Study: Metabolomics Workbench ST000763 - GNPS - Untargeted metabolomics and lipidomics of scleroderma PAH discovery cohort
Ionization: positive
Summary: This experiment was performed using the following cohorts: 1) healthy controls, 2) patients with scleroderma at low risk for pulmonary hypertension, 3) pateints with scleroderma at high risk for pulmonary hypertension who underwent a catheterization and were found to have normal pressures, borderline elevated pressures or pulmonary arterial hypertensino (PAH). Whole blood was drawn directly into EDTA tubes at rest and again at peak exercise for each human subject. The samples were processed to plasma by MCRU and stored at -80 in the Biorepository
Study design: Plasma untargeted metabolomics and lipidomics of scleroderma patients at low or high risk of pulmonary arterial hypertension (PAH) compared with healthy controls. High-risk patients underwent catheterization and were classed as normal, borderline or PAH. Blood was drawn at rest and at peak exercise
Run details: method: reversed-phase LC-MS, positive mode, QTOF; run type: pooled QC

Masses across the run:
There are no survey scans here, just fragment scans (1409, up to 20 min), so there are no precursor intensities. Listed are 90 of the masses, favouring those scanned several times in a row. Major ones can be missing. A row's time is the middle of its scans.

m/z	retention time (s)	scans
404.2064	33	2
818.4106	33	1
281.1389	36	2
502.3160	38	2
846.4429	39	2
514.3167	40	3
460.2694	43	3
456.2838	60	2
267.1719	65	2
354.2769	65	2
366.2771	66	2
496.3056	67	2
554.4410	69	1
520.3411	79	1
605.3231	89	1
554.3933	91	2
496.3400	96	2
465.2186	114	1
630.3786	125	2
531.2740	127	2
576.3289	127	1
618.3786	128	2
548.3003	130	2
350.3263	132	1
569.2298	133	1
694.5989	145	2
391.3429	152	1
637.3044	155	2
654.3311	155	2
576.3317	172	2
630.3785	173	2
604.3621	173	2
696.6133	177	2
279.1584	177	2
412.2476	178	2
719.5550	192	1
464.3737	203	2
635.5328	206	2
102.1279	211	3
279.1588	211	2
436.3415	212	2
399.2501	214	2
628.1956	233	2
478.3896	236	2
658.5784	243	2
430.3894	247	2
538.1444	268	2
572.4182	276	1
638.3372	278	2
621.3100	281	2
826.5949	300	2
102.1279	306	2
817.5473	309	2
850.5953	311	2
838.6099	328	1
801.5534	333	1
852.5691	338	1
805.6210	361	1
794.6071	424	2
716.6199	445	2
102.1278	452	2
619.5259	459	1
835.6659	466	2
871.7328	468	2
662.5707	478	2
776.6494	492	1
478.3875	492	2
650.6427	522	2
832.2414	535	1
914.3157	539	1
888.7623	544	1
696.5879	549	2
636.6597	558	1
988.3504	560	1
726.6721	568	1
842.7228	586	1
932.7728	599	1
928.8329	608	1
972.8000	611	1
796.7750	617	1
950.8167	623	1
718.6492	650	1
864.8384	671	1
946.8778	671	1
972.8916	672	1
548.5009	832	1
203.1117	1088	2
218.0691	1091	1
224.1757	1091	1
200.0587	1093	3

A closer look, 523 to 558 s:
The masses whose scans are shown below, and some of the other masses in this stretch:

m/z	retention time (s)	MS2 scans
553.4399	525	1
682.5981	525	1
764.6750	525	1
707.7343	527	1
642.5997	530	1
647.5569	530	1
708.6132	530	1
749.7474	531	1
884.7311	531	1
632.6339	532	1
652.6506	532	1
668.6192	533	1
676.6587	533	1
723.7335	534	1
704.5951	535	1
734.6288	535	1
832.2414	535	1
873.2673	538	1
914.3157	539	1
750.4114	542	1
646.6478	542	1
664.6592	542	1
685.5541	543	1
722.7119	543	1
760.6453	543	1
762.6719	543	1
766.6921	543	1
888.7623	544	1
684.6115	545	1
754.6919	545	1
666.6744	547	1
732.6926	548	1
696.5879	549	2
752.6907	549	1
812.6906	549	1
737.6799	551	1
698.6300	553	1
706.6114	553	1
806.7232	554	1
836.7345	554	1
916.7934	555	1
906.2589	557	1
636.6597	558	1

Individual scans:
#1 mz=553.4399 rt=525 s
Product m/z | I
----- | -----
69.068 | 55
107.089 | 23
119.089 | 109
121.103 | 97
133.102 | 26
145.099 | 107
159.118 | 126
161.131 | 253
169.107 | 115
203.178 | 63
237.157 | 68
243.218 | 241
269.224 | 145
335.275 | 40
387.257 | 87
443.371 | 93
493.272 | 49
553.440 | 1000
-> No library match. Formula: undetermined. By mass alone: 159.118 C12H15+, 133.102 C10H13+.

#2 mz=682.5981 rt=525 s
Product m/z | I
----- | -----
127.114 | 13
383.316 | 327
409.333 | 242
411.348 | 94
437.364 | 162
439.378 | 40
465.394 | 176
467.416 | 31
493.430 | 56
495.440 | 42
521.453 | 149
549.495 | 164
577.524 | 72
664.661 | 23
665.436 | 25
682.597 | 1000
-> The ion is C41H80NO6+. Class: Glycerolipids.
Peaks:
- 383.316 = C23H43O4+
- 409.333 = C25H45O4+
- 411.348 = C25H47O4+
- 437.364 = C27H49O4+
- 439.378 = C27H51O4+
- 465.394 = C29H53O4+
- 493.430 = C31H57O4+ (C10H23NO2 lost)
- 495.440 = C31H59O4+ (C10H21NO2 lost)
- 549.495 = C38H63NO+•
- 682.597 = C41H80NO6+ (precursor)

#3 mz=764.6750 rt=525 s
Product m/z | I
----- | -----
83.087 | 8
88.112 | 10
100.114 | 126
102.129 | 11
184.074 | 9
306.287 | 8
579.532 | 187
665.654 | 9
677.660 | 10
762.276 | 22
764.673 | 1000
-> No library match. Formula: undetermined. By mass alone: 102.129 C6H16N+, 88.112 C5H14N+.

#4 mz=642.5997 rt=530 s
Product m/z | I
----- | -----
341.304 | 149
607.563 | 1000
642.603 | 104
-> The ion is C39H80NO5+. This scan alone may not settle the call.

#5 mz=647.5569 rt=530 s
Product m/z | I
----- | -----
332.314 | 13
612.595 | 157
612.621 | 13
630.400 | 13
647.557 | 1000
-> The ion is C39H76NaO5+. Another ion of the same compound would help confirm this.

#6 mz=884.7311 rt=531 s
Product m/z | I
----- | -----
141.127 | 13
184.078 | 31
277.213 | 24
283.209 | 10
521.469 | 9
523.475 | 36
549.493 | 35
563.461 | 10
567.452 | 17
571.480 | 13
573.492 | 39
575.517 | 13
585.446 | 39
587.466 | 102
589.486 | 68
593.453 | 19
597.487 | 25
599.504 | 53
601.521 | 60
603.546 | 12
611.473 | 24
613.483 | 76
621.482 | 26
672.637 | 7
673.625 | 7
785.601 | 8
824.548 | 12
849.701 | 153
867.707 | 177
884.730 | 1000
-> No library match. Formula: undetermined. Mass differences fit NH3 to 867.707, H2O + NH3 to 849.701.

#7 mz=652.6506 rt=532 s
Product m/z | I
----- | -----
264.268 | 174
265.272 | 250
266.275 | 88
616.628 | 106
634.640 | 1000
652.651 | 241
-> The ion is C42H84NO3+. What was isolated is the M+2 isotope of that ion.

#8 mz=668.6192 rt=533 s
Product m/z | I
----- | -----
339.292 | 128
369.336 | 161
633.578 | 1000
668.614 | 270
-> The ion is C41H82NO5+. This scan alone may not settle the call.

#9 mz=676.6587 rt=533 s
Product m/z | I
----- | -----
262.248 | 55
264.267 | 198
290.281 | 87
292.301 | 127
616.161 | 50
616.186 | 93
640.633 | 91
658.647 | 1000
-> The ion is C44H86NO3+. This scan alone may not settle the call.

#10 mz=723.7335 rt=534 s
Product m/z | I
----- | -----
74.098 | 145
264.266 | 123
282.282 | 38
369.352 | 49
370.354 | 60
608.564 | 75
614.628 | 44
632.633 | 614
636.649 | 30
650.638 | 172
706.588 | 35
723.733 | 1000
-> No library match. Tentative formulas, best first: C46H95N2O3+ 0.16. By mass alone: 74.098 C4H12N+.

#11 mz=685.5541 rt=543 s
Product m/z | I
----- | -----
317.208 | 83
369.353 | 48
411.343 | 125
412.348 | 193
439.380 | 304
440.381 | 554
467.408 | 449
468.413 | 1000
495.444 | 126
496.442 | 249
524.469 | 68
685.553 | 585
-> The ion is C45H74NaO3+. Another ion of the same compound would help confirm this. Some main peaks are unassigned, so the spectrum may be mixed.

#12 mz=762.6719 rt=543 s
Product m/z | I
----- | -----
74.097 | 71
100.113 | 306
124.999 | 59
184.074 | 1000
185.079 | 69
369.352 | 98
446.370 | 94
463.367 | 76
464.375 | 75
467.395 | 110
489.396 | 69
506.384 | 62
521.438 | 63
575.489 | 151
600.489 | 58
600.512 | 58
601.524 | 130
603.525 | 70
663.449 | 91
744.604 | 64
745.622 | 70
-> A weak lead: PC O-36:0, C44H92NO6P, [M+H]+.
Peaks:
- 74.097 = C4H12N+
- 100.113 = C6H14N+
- 184.074 = C5H15NO4P+
- 369.352 = C27H45+
- 521.438 = C29H62O5P+

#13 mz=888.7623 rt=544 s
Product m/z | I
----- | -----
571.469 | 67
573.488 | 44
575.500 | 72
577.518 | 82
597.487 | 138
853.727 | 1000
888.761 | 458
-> Likely formula C55H98O7 ([M+NH4]+, ion C55H102NO7+). Class: Glycerolipids.
Peaks:
- 573.488 = C37H65O4+
- 577.518 = C37H69O4+
- 853.727 = C55H97O6+ (H2O + NH3 lost)
- 888.761 = C55H102NO7+ (precursor)

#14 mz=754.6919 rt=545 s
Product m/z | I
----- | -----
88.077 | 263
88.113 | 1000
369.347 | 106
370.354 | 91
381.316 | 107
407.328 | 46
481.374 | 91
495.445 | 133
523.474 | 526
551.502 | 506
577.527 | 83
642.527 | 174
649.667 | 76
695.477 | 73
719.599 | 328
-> The ion is C46H92NO6+. Class: Glycerolipids. This scan alone may not settle the call.
Peaks:
- 381.316 = C27H41O+
- 495.445 = C31H59O4+
- 523.474 = C33H63O4+

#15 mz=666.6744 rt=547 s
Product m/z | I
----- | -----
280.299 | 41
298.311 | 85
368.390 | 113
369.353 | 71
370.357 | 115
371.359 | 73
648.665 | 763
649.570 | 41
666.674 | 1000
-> Likely formula C43H87NO3 ([M+H]+, ion C43H88NO3+). Class: Sphingolipids. This scan alone may not settle the call.
Peaks:
- 280.299 = C19H38N+
- 298.311 = C19H40NO+
- 368.390 = C24H50NO+
- 648.665 = C43H86NO2+ (H2O lost)
- 666.674 = C43H88NO3+ (precursor)

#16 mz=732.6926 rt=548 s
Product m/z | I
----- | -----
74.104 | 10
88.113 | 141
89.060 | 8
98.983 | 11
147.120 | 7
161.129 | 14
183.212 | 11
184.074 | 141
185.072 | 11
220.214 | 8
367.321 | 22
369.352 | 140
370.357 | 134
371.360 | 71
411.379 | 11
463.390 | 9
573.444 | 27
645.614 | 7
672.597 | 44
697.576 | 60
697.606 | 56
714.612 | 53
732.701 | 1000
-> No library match. Formula: undetermined. By mass alone: 89.060 C4H9O2+, 88.113 C5H14N+.

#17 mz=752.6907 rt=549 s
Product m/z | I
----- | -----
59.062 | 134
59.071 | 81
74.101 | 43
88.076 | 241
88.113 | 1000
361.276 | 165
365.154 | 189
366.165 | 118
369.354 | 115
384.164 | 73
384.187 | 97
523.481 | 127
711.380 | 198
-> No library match. Formula: undetermined. By mass alone: 88.113 C5H14N+, 88.076 C4H10NO+, 59.062 C2H7N2+.

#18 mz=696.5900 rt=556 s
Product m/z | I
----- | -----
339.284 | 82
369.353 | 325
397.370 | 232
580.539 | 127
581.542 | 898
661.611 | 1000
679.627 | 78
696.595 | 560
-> Tentative composition C45H78NO4+. Class: Steroids and steroid derivatives. This scan alone may not settle the call.
Peaks:
- 369.353 = C27H45+
- 397.370 = C25H49O3+
- 696.595 = C45H78NO4+ (precursor)

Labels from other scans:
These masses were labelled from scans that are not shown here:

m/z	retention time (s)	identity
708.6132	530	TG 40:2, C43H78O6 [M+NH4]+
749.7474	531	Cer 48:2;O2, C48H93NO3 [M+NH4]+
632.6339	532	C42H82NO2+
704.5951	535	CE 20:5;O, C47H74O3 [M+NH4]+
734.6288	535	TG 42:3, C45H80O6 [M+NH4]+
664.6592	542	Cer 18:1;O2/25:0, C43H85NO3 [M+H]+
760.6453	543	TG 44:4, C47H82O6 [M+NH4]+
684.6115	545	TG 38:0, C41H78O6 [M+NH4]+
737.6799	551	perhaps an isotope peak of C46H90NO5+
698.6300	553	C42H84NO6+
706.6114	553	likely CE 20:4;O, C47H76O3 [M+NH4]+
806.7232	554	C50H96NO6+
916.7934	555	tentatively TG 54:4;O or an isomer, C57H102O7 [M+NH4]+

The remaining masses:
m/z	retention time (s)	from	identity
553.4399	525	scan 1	unlabelled
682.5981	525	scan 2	C41H80NO6+
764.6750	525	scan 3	unlabelled
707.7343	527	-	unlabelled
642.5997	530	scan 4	probably C39H80NO5+
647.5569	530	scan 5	probably C39H76NaO5+
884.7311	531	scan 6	unlabelled
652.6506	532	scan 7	perhaps an isotope peak of C42H84NO3+
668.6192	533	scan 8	probably C41H82NO5+
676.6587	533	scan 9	probably C44H86NO3+
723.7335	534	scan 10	unlabelled
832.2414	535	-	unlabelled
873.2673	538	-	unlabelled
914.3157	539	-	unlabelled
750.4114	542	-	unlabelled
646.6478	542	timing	probably [M+H-H2O]+ of the molecule that gives 664.6592 (Cer 18:1;O2/25:0)
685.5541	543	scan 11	probably C45H74NaO3+ (the spectrum may be mixed)
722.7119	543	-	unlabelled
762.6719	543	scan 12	tentatively PC O-36:0, C44H92NO6P [M+H]+
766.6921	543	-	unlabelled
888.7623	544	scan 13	probably C55H98O7 [M+NH4]+
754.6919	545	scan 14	probably C46H92NO6+
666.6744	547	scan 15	probably C43H87NO3 [M+H]+
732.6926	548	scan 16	unlabelled
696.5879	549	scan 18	tentatively C45H78NO4+
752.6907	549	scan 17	unlabelled
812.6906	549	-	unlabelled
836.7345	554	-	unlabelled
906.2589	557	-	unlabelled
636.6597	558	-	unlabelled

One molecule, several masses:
- At 542 s, 2 masses probably come from one molecule, Cer 18:1;O2/25:0 (C43H85NO3): 664.6592 [M+H]+ and 646.6478 [M+H-H2O]+.